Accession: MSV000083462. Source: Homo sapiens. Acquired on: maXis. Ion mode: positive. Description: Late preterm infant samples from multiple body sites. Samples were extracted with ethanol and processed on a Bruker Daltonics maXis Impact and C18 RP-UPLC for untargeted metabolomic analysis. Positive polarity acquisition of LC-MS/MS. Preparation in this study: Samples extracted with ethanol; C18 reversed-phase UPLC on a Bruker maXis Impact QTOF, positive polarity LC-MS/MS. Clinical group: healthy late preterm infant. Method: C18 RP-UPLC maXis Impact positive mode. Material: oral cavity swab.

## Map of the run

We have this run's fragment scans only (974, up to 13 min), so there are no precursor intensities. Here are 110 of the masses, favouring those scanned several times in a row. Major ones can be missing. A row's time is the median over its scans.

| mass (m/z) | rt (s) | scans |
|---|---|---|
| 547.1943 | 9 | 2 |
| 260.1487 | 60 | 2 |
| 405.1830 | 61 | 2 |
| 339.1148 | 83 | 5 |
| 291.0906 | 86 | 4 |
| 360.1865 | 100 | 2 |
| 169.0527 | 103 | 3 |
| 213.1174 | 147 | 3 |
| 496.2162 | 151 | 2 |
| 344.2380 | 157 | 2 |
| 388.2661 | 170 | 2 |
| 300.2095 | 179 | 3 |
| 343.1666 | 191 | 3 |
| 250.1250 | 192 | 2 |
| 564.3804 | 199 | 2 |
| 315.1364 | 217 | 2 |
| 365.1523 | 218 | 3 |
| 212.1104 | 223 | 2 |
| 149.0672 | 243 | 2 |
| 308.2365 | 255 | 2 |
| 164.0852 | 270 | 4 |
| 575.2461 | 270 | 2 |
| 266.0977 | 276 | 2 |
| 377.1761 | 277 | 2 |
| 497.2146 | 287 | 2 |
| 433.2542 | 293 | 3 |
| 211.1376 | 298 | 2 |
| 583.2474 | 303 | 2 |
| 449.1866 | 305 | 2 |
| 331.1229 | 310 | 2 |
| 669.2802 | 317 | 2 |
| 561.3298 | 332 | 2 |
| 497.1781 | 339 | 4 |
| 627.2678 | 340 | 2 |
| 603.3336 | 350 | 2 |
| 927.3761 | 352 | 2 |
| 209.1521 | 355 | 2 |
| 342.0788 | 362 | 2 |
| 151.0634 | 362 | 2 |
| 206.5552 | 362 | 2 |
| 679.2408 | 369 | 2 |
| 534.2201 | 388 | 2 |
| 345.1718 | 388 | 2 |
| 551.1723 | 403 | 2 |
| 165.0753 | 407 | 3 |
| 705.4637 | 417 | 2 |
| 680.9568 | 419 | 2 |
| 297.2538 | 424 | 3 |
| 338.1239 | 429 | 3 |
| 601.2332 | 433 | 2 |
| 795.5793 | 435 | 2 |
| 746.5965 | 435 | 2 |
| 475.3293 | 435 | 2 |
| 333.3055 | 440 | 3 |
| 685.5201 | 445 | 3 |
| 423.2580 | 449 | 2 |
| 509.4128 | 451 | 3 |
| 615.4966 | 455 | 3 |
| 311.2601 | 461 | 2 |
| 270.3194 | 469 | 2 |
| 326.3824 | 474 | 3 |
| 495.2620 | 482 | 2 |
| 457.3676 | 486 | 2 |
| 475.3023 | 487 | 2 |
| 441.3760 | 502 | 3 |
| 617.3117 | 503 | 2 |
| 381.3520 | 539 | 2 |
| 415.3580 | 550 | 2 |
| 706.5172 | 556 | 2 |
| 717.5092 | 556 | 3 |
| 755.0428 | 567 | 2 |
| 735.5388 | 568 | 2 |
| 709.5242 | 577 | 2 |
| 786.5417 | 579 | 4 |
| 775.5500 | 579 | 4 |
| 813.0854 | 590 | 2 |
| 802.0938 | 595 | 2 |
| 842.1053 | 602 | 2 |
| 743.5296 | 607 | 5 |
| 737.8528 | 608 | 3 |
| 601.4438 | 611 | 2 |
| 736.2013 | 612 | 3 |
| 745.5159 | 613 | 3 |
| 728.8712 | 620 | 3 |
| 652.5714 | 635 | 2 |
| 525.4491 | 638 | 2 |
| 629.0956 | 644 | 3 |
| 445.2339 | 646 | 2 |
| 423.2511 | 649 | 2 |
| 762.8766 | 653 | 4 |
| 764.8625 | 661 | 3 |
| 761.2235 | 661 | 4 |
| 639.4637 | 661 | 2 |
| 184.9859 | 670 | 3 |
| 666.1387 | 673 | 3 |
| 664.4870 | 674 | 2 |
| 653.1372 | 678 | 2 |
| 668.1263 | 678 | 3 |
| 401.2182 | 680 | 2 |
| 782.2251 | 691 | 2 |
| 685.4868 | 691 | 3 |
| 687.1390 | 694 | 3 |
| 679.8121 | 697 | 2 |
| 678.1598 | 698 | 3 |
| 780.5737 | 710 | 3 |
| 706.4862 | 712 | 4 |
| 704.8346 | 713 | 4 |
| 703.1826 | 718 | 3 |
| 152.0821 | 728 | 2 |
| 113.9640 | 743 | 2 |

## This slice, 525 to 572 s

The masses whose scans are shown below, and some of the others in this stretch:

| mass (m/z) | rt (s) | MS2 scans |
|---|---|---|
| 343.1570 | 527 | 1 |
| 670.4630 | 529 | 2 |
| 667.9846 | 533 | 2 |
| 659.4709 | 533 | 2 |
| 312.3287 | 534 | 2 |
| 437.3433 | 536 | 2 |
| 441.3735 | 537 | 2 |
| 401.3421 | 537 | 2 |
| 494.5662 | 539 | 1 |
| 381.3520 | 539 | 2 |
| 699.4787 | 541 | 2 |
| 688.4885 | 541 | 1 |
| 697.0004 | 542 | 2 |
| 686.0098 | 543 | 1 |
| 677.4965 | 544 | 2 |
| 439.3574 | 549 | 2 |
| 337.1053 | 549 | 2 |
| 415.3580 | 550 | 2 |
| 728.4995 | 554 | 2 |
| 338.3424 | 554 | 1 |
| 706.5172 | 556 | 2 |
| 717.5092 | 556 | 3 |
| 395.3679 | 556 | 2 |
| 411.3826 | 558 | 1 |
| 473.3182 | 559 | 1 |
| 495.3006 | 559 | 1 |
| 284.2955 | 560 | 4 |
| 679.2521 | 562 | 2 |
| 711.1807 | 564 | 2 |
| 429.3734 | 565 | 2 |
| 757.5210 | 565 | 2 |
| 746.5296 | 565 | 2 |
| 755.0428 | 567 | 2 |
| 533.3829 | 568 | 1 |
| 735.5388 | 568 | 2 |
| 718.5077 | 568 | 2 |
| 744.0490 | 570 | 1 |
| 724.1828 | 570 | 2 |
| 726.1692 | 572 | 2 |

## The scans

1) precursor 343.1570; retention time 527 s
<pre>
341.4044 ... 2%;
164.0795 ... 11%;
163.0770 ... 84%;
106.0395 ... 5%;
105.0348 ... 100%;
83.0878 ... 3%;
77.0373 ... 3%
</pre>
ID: Fragment formulas: 163.0770 C10H11O2+, 105.0348 C7H5O+. [M+H]+ of C20H22O5; best candidate, uncertain: Di(propylene glycol) dibenzoate, CC(COCC(C)OC(=O)c1ccccc1)OC(=O)c1ccccc1.
Chance of each structure for C20H22O5 [M+H]+:
Di(propylene glycol) dibenzoate, CC(COCC(C)OC(=O)c1ccccc1)OC(=O)c1ccccc1, p=0.61
2-(2-benzoyloxypropoxy)propyl benzoate, CC(COC(=O)c1ccccc1)OCC(C)OC(=O)c1ccccc1, p=0.11
3-(3-benzoyloxypropoxy)propyl benzoate, O=C(OCCCOCCCOC(=O)c1ccccc1)c1ccccc1, p=0.10
2-(1-benzoyloxypropan-2-yloxy)propyl benzoate, CC(COC(=O)c1ccccc1)OC(C)COC(=O)c1ccccc1, p=0.09
not listed, p=0.09

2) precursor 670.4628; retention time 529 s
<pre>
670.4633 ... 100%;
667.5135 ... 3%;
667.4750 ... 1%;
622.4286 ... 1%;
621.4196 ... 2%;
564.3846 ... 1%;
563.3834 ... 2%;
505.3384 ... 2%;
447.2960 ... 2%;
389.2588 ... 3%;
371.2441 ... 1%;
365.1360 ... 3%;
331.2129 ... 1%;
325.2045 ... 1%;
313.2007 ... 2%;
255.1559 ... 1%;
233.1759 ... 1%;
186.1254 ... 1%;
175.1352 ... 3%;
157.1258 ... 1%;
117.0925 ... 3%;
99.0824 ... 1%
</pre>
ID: Small ions: 99.0824 C6H11O+. No confident formula. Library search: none.

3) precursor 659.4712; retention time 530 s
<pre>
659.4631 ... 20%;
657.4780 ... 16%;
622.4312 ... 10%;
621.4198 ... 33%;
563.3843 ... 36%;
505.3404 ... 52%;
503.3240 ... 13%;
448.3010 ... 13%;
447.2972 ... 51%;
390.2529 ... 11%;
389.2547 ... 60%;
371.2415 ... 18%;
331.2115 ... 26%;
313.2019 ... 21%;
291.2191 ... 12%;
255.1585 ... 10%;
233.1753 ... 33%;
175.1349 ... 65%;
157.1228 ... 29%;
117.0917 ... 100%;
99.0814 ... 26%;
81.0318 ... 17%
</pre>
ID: Candidate ion formulas, none certain: C36H67O10+ 0.19. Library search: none.

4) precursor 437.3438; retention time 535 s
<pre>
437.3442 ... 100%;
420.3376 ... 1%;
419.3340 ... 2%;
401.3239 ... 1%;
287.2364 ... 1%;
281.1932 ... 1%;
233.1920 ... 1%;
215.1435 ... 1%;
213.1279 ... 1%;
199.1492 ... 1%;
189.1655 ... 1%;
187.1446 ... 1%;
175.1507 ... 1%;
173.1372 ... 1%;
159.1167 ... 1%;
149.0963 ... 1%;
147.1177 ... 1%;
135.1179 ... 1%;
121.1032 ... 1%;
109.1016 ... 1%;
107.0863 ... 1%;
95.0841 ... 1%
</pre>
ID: Precursor loses H2O to 419.3340, 2 H2O to 401.3239. Tentative composition C30H45O2+.

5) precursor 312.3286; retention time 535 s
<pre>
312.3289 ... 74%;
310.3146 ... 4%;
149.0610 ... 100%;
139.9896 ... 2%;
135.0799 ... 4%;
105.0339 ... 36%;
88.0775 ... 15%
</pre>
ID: Composition C20H42NO+; not identified further. A better scan would help confirm this.

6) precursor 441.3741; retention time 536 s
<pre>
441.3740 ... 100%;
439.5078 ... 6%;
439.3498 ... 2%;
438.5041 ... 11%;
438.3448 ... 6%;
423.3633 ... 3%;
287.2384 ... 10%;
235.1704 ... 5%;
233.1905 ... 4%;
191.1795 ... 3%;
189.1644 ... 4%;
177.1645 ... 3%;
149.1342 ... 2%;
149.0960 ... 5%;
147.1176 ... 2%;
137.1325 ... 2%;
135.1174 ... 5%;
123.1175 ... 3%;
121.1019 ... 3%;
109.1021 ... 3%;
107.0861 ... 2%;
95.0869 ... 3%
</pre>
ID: Precursor loses H2O to 423.3633. C30H49O2+; most likely C30H48O2 as [M+H]+. No structure assigned. A better scan would help confirm this.
Chance of each structure for C30H48O2 [M+H]+:
11-oxo-alpha-amyrin, CC1CCC2(C)CCC3(C)C(=CC(=O)C4C5(C)CCC(O)C(C)(C)C5CCC43C)C2C1C, p=0.12
11-oxo-beta-amyrin, CC1(C)CCC2(C)CCC3(C)C(=CC(=O)C4C5(C)CCC(O)C(C)(C)C5CCC43C)C2C1, p=0.10
not listed, p=0.78

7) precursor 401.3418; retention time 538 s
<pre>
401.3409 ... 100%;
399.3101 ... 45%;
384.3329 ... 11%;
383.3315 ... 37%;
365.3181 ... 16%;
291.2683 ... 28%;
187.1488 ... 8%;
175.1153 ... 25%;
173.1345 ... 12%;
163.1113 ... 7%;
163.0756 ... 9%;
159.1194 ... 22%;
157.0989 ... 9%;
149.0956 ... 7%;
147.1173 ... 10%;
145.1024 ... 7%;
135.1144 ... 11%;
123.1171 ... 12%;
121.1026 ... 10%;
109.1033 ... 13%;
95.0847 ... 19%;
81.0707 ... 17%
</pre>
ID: Precursor loses H2O to 383.3315, 2 H2O to 365.3181. Composition C27H45O2+; not identified further. A better scan would help confirm this.

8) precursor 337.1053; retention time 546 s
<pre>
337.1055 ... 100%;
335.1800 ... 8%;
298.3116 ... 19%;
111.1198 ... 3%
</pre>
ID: Tentative composition C18H18NaO5+. A better scan would help confirm this.

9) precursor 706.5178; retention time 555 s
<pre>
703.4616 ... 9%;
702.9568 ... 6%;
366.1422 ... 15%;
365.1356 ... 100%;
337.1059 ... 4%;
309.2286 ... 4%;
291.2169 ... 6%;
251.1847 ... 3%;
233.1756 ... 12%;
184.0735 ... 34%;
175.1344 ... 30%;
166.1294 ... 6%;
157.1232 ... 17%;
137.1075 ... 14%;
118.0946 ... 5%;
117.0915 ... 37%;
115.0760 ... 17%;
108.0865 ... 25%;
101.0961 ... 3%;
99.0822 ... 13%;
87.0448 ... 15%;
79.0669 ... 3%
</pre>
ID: Small ions: 99.0822 C6H11O+, 87.0448 C4H7O2+. No confident formula. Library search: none.

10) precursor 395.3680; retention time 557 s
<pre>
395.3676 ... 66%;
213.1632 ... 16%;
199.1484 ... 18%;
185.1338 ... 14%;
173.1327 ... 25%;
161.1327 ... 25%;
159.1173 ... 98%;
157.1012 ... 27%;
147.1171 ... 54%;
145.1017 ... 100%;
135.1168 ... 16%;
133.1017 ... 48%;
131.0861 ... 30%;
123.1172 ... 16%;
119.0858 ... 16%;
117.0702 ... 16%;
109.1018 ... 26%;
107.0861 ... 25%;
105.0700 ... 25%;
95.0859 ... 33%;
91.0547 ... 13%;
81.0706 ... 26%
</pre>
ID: Fragment formulas: 159.1173 C12H15+, 147.1171 C11H15+, 145.1017 C11H13+, 133.1017 C10H13+. Tentative composition C29H47+.
Chance of each structure:
Ikshusterol, CCC(CCC(C)C1CCC2C3C(O)C=C4CC(O)CCC4(C)C3CCC12C)C(C)C as [M+H-2H2O]+, p=0.19
Stigmast-4-ene-3,6-diol, CCC(CCC(C)C1CCC2C3CC(O)C4=CC(O)CCC4(C)C3CCC12C)C(C)C as [M+H-2H2O]+, p=0.04
CCC(CCC(C)C1CCC2C3C=CC4=CC=CCC4(C)C3CCC12C)C(C)C as [M+H]+, p=0.04
not listed, p=0.73

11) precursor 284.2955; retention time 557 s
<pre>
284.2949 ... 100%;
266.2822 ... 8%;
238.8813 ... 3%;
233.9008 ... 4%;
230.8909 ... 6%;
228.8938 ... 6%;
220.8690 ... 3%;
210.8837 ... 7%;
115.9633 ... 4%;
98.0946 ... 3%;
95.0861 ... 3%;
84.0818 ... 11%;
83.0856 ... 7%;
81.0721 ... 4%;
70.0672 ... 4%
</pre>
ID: Fragment formulas: 266.2822 C18H36N+, 84.0818 C5H10N+, 83.0856 C6H11+, 70.0672 C4H8N+. C18H38NO+; most likely C18H37NO as [M+H]+. No structure assigned.

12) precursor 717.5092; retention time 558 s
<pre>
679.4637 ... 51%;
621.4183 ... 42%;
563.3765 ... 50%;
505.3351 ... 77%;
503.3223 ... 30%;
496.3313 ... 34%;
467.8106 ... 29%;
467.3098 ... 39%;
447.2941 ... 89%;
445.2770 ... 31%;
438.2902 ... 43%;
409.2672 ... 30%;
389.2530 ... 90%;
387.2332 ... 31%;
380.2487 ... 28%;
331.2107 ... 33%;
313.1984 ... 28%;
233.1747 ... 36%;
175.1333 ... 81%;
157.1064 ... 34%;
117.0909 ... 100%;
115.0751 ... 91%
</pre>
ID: Candidate ion formulas, none certain: C39H74O9P+ 0.44. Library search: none.

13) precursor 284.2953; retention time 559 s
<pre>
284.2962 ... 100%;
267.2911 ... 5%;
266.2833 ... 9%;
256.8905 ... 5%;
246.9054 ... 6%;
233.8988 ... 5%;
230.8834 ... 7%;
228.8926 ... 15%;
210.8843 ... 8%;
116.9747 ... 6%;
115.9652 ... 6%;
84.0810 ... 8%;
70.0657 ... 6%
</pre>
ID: Precursor loses H2O to 266.2833. Fragment formulas: 266.2833 C18H36N+, 84.0810 C5H10N+. C18H38NO+; most likely C18H37NO as [M+H]+. No structure assigned.

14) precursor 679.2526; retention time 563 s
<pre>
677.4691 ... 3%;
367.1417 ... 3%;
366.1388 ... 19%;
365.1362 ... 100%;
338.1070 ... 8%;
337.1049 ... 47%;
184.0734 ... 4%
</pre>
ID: Candidate ion formulas, none certain: C40H39O10+ 0.17. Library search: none.

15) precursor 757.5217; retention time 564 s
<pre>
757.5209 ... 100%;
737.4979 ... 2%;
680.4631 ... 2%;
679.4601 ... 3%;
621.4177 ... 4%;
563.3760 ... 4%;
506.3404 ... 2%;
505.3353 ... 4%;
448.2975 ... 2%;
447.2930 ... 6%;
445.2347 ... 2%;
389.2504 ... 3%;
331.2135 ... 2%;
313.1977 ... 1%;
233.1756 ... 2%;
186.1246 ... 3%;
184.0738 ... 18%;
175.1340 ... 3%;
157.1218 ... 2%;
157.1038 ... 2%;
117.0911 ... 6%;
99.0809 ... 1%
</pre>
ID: Tentative composition C42H75N2NaO6P+. This ion alone may not settle the call.

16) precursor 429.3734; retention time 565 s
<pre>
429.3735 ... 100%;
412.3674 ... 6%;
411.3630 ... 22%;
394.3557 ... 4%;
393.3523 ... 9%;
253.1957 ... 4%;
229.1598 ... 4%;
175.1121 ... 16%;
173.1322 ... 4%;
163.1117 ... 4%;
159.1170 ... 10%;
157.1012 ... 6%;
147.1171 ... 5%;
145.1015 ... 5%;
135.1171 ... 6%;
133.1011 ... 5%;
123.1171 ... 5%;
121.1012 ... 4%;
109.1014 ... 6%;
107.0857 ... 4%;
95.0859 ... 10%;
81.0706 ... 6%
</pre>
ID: Precursor loses H2O to 411.3630, 2 H2O to 393.3523. Fragments: 411.3630 C29H47O+, 175.1121 C12H15O+, 159.1170 C12H15+. Tentatively CCC(CCC(C)C1CCC2C3C(=O)C=C4CC(O)CCC4(C)C3CCC12C)C(C)C or a related isomer (C29H48O2, [M+H]+).
Chance of each structure for C29H48O2 [M+H]+:
CCC(CCC(C)C1CCC2C3C(=O)C=C4CC(O)CCC4(C)C3CCC12C)C(C)C, p=0.24
6alpha-hydroxystigmast-4-en-3-one, CCC(CCC(C)C1CCC2C3CC(O)C4=CC(=O)CCC4(C)C3CCC12C)C(C)C, p=0.10
CCC(CCC(C)C1CCC2C3C(C=O)=C4CC(O)CCC4(C)C3CCC12C)C(C)C, p=0.05
not listed, p=0.61

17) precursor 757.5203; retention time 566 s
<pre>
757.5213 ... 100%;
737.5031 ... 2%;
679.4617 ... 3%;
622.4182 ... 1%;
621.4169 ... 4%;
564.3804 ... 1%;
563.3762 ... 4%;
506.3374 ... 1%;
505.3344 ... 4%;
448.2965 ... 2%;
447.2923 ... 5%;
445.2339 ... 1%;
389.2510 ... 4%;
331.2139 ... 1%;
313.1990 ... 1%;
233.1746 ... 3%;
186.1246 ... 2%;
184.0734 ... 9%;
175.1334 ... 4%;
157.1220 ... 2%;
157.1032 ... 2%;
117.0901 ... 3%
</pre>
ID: Tentative composition C42H75N2NaO6P+. This ion alone may not settle the call.

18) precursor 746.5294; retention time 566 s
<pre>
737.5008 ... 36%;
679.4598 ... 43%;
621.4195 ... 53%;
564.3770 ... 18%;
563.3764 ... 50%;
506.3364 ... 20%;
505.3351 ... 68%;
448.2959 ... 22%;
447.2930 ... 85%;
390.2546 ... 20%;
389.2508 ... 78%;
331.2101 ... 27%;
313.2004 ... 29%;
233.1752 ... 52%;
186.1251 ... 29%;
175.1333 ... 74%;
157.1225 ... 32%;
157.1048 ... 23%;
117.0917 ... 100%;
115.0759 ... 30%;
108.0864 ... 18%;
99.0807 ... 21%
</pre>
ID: Candidate ion formulas, none certain: C40H77NO9P+ 0.15. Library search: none.

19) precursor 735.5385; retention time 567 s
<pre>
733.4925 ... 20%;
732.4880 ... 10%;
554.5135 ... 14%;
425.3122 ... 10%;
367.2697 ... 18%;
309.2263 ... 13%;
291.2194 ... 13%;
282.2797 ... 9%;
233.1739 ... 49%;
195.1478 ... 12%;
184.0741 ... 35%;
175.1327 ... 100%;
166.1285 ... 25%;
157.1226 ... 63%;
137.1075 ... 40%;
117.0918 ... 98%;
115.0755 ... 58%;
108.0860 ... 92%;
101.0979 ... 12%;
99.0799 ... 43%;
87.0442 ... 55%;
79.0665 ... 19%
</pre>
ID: Tentative composition C42H76N2O6P+. A better scan would help confirm this.

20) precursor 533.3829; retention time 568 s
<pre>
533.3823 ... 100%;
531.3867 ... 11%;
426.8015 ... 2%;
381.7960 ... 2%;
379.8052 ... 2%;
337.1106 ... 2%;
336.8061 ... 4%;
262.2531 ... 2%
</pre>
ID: Tentative composition C30H54NaO6+. This ion alone may not settle the call.

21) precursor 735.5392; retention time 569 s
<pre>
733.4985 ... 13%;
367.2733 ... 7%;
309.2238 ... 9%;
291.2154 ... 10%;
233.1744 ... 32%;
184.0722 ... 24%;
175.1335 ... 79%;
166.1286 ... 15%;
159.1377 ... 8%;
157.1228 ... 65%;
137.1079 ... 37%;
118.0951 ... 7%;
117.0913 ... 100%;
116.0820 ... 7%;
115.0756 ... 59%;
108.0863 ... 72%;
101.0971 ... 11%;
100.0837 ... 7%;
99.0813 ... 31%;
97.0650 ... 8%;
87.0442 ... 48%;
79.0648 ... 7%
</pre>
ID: Tentative composition C42H76N2O6P+. A better scan would help confirm this.

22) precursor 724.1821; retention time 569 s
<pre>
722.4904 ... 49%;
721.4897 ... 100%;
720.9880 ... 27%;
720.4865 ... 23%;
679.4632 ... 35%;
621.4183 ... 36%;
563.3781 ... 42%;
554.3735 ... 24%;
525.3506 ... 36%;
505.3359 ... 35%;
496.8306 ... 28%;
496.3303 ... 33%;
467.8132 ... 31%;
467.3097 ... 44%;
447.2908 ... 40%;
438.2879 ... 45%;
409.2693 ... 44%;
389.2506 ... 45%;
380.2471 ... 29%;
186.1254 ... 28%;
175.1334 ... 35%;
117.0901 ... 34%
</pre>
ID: No confident formula. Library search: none.

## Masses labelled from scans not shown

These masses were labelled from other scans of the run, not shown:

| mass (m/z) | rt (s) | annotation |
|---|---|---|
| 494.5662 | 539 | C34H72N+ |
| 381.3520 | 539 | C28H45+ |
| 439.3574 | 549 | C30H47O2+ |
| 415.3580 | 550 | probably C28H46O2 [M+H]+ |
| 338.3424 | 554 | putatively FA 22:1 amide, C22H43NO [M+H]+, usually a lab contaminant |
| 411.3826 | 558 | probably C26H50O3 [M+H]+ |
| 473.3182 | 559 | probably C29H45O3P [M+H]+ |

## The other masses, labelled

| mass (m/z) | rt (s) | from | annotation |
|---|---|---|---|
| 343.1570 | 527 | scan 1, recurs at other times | tentatively Di(propylene glycol) dibenzoate, C20H22O5 [M+H]+, usually a lab contaminant (perhaps background, or a peak's tail) |
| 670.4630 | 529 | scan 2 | unlabelled |
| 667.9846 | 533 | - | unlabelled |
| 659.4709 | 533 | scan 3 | unlabelled |
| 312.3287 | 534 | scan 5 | probably C20H42NO+ |
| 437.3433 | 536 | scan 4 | tentatively C30H45O2+ |
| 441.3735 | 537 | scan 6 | probably C30H48O2 [M+H]+ |
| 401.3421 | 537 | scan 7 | probably C27H45O2+ |
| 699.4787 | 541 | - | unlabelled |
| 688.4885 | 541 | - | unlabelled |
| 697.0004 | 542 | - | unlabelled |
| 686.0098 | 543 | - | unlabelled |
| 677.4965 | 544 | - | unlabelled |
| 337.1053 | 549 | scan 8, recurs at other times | tentatively C18H18NaO5+ (perhaps background, or a peak's tail) |
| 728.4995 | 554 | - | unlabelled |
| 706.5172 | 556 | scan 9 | unlabelled |
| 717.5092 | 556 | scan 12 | unlabelled |
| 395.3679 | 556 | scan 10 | tentatively C29H47+ |
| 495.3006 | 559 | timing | probably [M+Na]+ of the molecule that gives 473.3182 (C29H45O3P) |
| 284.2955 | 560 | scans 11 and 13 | probably C18H37NO [M+H]+ |
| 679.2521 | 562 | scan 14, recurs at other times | unlabelled (perhaps background, or a peak's tail) |
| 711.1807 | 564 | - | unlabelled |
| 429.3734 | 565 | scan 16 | tentatively CCC(CCC(C)C1CCC2C3C(=O)C=C4CC(O)CCC4(C)C3CCC12C)C(C)C or an isomer, C29H48O2 [M+H]+ |
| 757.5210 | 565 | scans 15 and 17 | tentatively C42H75N2NaO6P+ |
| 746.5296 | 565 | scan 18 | unlabelled |
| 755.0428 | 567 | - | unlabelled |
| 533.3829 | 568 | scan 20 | tentatively C30H54NaO6+ |
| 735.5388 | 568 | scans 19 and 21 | tentatively C42H76N2O6P+ |
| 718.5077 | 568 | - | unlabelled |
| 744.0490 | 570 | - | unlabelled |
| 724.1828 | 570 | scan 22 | unlabelled |
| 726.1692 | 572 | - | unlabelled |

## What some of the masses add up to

- At 559 s, 2 masses probably come from one molecule, C29H45O3P: 473.3182 [M+H]+ and 495.3006 [M+Na]+.